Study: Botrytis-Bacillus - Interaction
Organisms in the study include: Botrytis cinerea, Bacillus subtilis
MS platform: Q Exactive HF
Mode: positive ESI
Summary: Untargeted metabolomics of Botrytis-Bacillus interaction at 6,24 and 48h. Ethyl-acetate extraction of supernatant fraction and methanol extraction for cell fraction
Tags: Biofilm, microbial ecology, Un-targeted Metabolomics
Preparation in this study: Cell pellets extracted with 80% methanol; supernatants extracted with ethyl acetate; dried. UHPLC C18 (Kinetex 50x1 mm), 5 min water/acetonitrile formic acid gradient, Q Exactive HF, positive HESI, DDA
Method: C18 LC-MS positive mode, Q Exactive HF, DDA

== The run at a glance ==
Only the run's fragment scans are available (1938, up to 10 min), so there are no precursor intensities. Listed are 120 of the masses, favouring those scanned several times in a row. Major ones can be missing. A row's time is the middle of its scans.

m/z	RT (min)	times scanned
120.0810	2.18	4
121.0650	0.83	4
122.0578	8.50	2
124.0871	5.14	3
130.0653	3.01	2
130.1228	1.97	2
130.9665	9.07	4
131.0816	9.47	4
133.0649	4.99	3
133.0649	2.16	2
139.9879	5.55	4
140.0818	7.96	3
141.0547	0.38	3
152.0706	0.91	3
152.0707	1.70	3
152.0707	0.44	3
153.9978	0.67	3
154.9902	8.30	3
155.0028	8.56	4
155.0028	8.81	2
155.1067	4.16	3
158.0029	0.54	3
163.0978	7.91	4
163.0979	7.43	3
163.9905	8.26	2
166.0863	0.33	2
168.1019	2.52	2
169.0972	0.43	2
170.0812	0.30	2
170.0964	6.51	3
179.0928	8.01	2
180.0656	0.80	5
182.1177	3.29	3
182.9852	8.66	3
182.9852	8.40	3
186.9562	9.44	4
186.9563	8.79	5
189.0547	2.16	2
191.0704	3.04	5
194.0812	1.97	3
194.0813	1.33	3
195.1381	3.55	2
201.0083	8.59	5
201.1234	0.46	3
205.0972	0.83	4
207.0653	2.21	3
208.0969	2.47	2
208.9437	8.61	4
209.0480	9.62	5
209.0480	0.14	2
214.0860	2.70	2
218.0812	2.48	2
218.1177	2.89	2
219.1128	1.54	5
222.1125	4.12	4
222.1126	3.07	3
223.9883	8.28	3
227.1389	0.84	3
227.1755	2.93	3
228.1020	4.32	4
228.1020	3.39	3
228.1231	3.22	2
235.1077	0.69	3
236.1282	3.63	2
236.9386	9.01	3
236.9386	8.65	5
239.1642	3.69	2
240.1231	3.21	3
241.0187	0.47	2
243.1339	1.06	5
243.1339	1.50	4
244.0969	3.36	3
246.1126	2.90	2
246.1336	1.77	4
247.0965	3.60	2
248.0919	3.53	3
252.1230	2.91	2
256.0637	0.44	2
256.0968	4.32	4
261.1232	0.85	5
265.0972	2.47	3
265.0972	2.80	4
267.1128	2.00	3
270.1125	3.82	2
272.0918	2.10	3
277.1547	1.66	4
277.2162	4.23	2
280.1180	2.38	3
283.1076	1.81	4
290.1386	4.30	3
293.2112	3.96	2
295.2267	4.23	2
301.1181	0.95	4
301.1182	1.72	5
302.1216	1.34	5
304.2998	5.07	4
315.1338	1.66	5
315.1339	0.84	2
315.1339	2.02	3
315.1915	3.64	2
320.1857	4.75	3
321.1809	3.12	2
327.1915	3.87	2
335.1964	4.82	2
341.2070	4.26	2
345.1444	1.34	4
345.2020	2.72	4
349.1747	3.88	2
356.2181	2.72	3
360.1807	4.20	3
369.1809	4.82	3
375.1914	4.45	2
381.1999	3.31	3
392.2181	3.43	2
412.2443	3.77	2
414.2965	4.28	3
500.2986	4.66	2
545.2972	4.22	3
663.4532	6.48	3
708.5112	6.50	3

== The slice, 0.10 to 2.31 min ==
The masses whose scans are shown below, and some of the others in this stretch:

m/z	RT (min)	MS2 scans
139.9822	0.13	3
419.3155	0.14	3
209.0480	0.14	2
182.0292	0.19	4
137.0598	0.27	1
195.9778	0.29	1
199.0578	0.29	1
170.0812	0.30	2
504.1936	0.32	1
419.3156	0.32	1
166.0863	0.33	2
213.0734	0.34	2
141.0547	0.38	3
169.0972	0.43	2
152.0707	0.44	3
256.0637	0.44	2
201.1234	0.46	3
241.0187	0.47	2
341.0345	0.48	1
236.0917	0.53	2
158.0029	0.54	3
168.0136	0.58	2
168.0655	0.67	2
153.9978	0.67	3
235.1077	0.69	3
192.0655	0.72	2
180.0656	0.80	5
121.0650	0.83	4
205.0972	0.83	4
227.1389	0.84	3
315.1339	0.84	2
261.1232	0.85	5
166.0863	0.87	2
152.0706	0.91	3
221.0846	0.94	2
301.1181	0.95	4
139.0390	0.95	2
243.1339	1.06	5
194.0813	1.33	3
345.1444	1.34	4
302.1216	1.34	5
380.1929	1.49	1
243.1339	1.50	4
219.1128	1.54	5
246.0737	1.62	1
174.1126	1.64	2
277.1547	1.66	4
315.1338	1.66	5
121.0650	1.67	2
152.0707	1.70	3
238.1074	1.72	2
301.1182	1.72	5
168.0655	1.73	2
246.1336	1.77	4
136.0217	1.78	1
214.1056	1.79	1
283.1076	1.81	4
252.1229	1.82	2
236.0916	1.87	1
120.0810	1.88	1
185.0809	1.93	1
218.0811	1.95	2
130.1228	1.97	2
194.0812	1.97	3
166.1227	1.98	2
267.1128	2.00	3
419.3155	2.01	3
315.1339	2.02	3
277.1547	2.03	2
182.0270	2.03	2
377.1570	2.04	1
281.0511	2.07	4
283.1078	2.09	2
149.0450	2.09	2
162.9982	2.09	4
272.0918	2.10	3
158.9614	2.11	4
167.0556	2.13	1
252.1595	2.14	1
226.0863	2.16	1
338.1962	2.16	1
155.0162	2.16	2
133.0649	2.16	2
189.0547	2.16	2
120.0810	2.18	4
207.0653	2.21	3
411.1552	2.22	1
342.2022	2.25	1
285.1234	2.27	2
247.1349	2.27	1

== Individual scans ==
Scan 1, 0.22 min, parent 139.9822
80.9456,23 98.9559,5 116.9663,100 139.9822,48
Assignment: Reads as inorganic or metal-containing ion.

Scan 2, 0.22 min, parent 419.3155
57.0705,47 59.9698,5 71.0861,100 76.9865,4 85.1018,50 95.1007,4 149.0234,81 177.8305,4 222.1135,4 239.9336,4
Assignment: Assigned ions: 149.0234 C8H5O3+, 85.1018 C6H13+, 71.0861 C5H11+, 57.0705 C4H9+. C26H43O4+; most likely C26H42O4 as [M+H]+. No structure assigned. Class: Benzene and substituted derivatives.

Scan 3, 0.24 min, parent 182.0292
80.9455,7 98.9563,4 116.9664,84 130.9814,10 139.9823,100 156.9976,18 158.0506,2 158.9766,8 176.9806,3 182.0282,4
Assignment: Reads as inorganic or metal-containing ion.

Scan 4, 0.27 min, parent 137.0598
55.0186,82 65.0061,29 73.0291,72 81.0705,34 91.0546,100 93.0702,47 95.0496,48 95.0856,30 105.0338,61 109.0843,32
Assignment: Precursor loses CH4O to 105.0338, C2H2O to 95.0496, CO2 to 93.0702, CH2O2 to 91.0546. By mass alone: 95.0496 C6H7O+, 93.0702 C7H9+, 91.0546 C7H7+, 81.0705 C6H9+. Often a marker: 91.0546 (benzyl or tropylium); isomers are possible.

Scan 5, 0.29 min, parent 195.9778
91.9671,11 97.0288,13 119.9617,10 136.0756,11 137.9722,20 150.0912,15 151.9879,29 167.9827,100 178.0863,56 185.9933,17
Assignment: Reads as inorganic or metal-containing ion.

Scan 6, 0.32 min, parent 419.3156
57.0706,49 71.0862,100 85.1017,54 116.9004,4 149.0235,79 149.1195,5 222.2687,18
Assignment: Fragment formulas: 149.0235 C8H5O3+, 85.1017 C6H13+, 71.0862 C5H11+, 57.0706 C4H9+. C26H43O4+; most likely C26H42O4 as [M+H]+. No structure assigned. Class: Benzene and substituted derivatives.

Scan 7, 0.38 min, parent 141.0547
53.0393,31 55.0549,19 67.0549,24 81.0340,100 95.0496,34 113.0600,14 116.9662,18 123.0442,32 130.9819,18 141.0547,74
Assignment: Precursor loses H2O to 123.0442, CH2O2 to 95.0496, C2H4O2 to 81.0340, C2H2O3 to 67.0549. Assigned ions: 123.0442 C7H7O2+, 95.0496 C6H7O+, 81.0340 C5H5O+, 67.0549 C5H7+, 55.0549 C4H7+, 53.0393 C4H5+. C7H9O3+; most likely C7H8O3 as [M+H]+. No structure assigned.
Chance of each structure for C7H8O3 [M+H]+: COCc1ccc(C=O)o1 (0.10); 4-methoxycyclohex-4-ene-1,2-dione, COC1=CCC(=O)C(=O)C1 (0.04); 4-methoxycyclohex-4-ene-1,3-dione, COC1=CCC(=O)CC1=O (0.03); something else (0.83)

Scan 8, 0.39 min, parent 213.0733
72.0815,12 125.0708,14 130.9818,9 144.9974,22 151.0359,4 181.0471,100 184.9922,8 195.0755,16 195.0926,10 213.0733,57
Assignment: Precursor loses CH4O to 181.0471. C8H14NaO5+; most likely C8H14O5 as [M+Na]+. No structure assigned. A better scan would help confirm this.

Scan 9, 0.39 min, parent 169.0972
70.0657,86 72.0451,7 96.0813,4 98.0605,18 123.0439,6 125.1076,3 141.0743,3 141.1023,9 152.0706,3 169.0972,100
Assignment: Precursor loses CO to 141.1023. Assigned product ions: 141.1023 C7H13N2O+, 98.0605 C5H8NO+, 72.0451 C3H6NO+, 70.0657 C4H8N+. [M+H]+ of C8H12N2O2, probably Cyclo(-Ala-Pro), CC1N=C(O)C2CCCN2C1=O.
Chance of each structure for C8H12N2O2 [M+H]+: Cyclo(-Ala-Pro), CC1N=C(O)C2CCCN2C1=O (0.70); something else (0.30)

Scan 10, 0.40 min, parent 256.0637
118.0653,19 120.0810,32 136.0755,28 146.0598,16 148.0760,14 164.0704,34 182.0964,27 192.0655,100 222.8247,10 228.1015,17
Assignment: By mass alone: 146.0598 C9H8NO+, 120.0810 C8H10N+, 118.0653 C8H8N+. Often a marker: 120.0810 (phenylalanine immonium); isomers are possible.

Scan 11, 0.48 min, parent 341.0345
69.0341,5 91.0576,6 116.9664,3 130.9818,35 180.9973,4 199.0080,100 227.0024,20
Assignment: Candidate ion formulas, none certain: C15H15ClO5P+ 0.09.

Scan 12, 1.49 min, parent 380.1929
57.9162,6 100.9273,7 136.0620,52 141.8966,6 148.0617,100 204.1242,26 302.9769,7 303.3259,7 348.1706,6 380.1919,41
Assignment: Fragment formulas: 148.0617 C6H6N5+, 136.0620 C5H6N5+. C17H26N5O5+; most likely C17H25N5O5 as [M+H]+. No structure assigned.

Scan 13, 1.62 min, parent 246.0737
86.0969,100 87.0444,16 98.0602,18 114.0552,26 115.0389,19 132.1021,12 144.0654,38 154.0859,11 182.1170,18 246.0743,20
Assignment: The ion is C11H13NNaO4+. Another ion of the same compound would help confirm this.

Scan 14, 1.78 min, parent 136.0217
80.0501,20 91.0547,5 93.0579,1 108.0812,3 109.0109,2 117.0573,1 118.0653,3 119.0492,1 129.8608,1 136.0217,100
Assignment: Precursor loses HCN to 109.0109. The ion is C7H6NS+.

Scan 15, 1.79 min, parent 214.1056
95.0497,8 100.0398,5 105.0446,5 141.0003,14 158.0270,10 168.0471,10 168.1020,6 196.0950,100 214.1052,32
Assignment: Precursor loses H2O to 196.0950. C8H17NNaO4+; most likely C8H17NO4 as [M+Na]+. No structure assigned. A better scan would help confirm this.

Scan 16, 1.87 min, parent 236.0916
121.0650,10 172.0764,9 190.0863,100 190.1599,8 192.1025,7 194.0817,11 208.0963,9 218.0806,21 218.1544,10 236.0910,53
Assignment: Precursor loses H2O to 218.0806, C2H2O to 194.0817, CH2O2 to 190.0863. Fragment formulas: 218.0806 C12H12NO3+, 190.0863 C11H12NO2+. C12H14NO4+; most likely C12H13NO4 as [M+H]+. No structure assigned.

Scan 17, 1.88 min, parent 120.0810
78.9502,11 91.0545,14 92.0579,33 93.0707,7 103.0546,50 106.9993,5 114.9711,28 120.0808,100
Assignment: Precursor loses NH3 to 103.0546, HCN to 93.0707. Fragment formulas: 103.0546 C8H7+, 93.0707 C7H9+, 91.0545 C7H7+. The ion is C8H10N+.

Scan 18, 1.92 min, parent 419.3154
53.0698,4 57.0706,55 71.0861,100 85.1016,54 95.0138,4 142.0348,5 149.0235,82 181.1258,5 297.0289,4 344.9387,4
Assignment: Assigned ions: 149.0235 C8H5O3+, 71.0861 C5H11+. C26H43O4+; most likely C26H42O4 as [M+H]+. No structure assigned.

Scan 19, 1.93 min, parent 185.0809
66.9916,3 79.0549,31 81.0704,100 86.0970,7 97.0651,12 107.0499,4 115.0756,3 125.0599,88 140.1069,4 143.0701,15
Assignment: Precursor loses C2H2O to 143.0701, C2H4O2 to 125.0599. Assigned product ions: 125.0599 C7H9O2+, 81.0704 C6H9+, 79.0549 C6H7+. C9H13O4+; most likely C9H12O4 as [M+H]+. No structure assigned.
Chance of each structure for C9H12O4 [M+H]+: COC(=O)C1CCC2CC1C(=O)O2 (0.07); methyl 2-oxo-2-(2-oxocyclohexyl)acetate, COC(=O)C(=O)C1CCCCC1=O (0.04); (3-oxo-2-oxabicyclo[2.2.2]octan-6-yl) acetate, CC(=O)OC1CC2CCC1OC2=O (0.04); (7-oxo-6-oxabicyclo[3.2.1]octan-4-yl) acetate, CC(=O)OC1CCC2CC1OC2=O (0.04); something else (0.81)

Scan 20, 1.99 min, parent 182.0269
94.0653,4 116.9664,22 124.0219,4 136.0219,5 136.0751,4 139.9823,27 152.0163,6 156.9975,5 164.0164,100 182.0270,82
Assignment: Precursor loses H2O to 164.0164. Assigned product ions: 164.0164 C8H6NOS+, 152.0163 C7H6NOS+, 136.0219 C7H6NS+. C8H8NO2S+; most likely C8H7NO2S as [M+H]+. No structure assigned.
Chance of each structure for C8H7NO2S [M+H]+: OCc1ccc(-c2nccs2)o1 (in silico) (0.21); something else (0.79)

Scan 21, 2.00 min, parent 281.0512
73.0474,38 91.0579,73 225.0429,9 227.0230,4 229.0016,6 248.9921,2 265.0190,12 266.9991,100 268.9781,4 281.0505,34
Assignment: Reads as siloxane background ion.

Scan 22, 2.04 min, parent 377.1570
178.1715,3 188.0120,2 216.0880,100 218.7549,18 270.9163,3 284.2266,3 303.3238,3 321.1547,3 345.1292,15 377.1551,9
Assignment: Tentatively COC(=O)NC(CCc1c(C)nc2n(C)c3nc[nH]c3c(=O)n12)C(=O)OC (C16H20N6O5, [M+H]+). A better scan would help confirm this.
Chance of each structure for C16H20N6O5 [M+H]+: COC(=O)NC(CCc1c(C)nc2n(C)c3nc[nH]c3c(=O)n12)C(=O)OC (0.69); something else (0.31)

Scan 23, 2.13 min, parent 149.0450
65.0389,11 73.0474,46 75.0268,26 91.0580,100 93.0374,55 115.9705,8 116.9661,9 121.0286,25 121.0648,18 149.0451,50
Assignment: Unknown.

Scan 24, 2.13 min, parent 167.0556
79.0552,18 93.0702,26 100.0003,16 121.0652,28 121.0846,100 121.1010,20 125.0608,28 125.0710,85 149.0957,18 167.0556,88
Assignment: No annotation.

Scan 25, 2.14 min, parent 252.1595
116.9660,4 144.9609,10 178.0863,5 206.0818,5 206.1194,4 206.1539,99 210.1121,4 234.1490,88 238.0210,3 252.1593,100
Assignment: Precursor loses H2O to 234.1490, CH2O2 to 206.1539. C14H22NO3+; most likely C14H21NO3 as [M+H]+. No structure assigned.

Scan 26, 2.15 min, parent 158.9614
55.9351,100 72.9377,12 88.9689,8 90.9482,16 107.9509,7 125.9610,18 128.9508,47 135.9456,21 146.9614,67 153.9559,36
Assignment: Reads as salt cluster ion.

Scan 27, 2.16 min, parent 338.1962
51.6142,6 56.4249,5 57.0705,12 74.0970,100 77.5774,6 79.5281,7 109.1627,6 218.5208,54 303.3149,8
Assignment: Fragment formulas: 74.0970 C4H12N+, 57.0705 C4H9+. Best ion formula, uncertain: C18H28NO5+.

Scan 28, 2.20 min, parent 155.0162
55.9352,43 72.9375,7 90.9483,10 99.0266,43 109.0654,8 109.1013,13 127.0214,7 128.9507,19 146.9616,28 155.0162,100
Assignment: Precursor loses CO to 127.0214.

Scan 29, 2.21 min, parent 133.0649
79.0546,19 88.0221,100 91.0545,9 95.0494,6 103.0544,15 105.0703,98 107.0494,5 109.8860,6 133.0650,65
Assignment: Precursor loses CO to 105.0703, CH2O to 103.0544. Fragment formulas: 107.0494 C7H7O+, 105.0703 C8H9+, 103.0544 C8H7+, 95.0494 C6H7O+, 91.0545 C7H7+, 79.0546 C6H7+. The ion is C9H9O+.

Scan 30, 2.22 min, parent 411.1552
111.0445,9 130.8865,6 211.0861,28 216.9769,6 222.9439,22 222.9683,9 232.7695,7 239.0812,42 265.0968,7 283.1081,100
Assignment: Peaks explained: 283.1081 C16H15N2O3+, 239.0812 C14H11N2O2+, 211.0861 C13H11N2O+, 111.0445 C6H7O2+. Best ion formula, uncertain: C22H23N2O6+.

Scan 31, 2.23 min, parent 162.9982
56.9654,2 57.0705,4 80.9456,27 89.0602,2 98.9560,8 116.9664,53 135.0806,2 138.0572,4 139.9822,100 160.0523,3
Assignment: Reads as inorganic or metal-containing ion.

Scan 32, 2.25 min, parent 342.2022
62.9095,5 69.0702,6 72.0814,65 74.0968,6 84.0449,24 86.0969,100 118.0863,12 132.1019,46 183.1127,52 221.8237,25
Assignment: Assigned ions: 183.1127 C9H15N2O2+, 132.1019 C6H14NO2+, 118.0863 C5H12NO2+, 86.0969 C5H12N+, 84.0449 C4H6NO+, 72.0814 C4H10N+. C16H28N3O5+; most likely C16H27N3O5 as [M+H]+. No structure assigned.
Chance of each structure for C16H27N3O5 [M+H]+: CC(C)CC(NC(=O)C(NC(=O)C1CCC(=O)N1)C(C)C)C(=O)O (in silico) (0.09); CCC(C)C(NC(=O)C(NC(=O)C1CCC(=O)N1)C(C)C)C(=O)O (in silico) (0.04); something else (0.87)

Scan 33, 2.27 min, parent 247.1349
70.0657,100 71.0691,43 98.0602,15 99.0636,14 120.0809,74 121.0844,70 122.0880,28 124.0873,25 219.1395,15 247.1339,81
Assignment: Precursor loses CO to 219.1395. By mass alone: 124.0873 C6H10N3+.

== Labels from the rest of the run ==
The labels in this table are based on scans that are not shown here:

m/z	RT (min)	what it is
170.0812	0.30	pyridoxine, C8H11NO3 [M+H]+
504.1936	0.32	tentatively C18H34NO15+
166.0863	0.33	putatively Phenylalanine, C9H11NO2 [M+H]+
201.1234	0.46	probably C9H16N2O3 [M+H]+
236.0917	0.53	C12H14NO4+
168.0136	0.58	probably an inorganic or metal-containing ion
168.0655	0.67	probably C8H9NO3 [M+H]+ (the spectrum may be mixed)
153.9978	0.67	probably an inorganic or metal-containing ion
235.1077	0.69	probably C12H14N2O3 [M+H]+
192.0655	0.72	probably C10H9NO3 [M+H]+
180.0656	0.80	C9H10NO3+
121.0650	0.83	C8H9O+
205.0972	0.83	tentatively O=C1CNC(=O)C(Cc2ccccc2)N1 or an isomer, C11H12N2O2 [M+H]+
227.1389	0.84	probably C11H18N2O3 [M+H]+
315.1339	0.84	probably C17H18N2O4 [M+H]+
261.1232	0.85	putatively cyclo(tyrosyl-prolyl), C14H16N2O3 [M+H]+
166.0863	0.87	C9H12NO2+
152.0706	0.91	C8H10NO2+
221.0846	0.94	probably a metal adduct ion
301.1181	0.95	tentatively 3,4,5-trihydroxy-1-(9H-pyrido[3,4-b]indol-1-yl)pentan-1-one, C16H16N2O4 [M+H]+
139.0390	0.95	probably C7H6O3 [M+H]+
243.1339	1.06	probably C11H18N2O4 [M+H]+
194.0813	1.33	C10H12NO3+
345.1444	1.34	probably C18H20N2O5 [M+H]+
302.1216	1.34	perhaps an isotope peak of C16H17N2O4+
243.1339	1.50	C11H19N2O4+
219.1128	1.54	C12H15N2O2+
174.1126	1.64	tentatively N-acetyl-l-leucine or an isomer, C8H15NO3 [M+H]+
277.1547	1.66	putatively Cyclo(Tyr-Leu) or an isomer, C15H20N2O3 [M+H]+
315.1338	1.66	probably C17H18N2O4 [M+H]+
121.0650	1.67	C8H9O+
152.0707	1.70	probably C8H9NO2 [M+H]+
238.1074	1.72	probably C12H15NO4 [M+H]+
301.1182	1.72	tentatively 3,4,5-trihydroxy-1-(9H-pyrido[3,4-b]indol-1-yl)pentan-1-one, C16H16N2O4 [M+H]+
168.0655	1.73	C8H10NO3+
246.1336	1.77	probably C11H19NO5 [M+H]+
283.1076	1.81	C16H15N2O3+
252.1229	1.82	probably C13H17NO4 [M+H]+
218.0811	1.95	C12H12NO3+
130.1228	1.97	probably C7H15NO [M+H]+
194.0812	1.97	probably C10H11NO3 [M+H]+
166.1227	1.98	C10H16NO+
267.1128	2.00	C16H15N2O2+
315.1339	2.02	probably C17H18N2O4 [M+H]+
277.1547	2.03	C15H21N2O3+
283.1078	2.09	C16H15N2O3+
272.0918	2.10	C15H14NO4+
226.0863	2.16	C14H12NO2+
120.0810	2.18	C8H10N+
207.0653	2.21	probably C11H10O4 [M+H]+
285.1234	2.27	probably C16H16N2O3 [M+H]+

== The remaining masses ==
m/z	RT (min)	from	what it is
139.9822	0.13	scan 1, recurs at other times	probably an inorganic or metal-containing ion (perhaps background, or a peak's tail)
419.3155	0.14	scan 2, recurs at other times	probably C26H42O4 [M+H]+ (perhaps background, or a peak's tail)
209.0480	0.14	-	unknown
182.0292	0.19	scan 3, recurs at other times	probably an inorganic or metal-containing ion (perhaps background, or a peak's tail)
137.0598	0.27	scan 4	unknown
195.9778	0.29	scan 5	probably an inorganic or metal-containing ion
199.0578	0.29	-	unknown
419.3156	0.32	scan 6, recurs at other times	probably C26H42O4 [M+H]+ (perhaps background, or a peak's tail)
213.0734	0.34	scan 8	probably C8H14O5 [M+Na]+
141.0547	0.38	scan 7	probably C7H8O3 [M+H]+
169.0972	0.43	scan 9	likely Cyclo(-Ala-Pro), C8H12N2O2 [M+H]+
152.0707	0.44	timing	probably [M+H-NH3]+ of the molecule that gives 169.0972 (likely Cyclo(-Ala-Pro))
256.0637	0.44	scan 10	unknown
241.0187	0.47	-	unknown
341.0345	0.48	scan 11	unknown
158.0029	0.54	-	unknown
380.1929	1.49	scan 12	probably C17H25N5O5 [M+H]+
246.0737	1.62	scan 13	probably C11H13NNaO4+
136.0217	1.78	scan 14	probably C7H6NS+
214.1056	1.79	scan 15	probably C8H17NO4 [M+Na]+
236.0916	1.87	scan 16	probably C12H13NO4 [M+H]+
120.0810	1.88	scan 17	probably C8H10N+
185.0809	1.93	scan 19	probably C9H12O4 [M+H]+
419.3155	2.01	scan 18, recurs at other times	probably C26H42O4 [M+H]+ (perhaps background, or a peak's tail)
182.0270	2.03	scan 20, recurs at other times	probably C8H7NO2S [M+H]+ (perhaps background, or a peak's tail)
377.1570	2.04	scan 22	tentatively COC(=O)NC(CCc1c(C)nc2n(C)c3nc[nH]c3c(=O)n12)C(=O)OC, C16H20N6O5 [M+H]+
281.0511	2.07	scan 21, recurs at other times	probably a siloxane background ion (perhaps background, or a peak's tail)
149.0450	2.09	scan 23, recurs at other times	unknown (perhaps background, or a peak's tail)
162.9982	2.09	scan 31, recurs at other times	probably an inorganic or metal-containing ion (perhaps background, or a peak's tail)
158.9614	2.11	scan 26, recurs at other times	probably a salt cluster ion (perhaps background, or a peak's tail)
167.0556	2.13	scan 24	unknown
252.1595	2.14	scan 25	probably C14H21NO3 [M+H]+
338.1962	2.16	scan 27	tentatively C18H28NO5+
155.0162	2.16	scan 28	unknown
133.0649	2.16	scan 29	C9H9O+
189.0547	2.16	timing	probably [M+H-H2O]+ of the molecule that gives 207.0653 (C11H10O4)
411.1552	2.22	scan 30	tentatively C22H23N2O6+
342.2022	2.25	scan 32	probably C16H27N3O5 [M+H]+
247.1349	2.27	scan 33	unknown

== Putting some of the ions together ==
- At 0.43 min, 2 masses probably come from one molecule, likely Cyclo(-Ala-Pro) (C8H12N2O2): 169.0972 [M+H]+ and 152.0707 [M+H-NH3]+.
- At 2.21 min, 2 masses probably come from one molecule, C11H10O4: 207.0653 [M+H]+ and 189.0547 [M+H-H2O]+.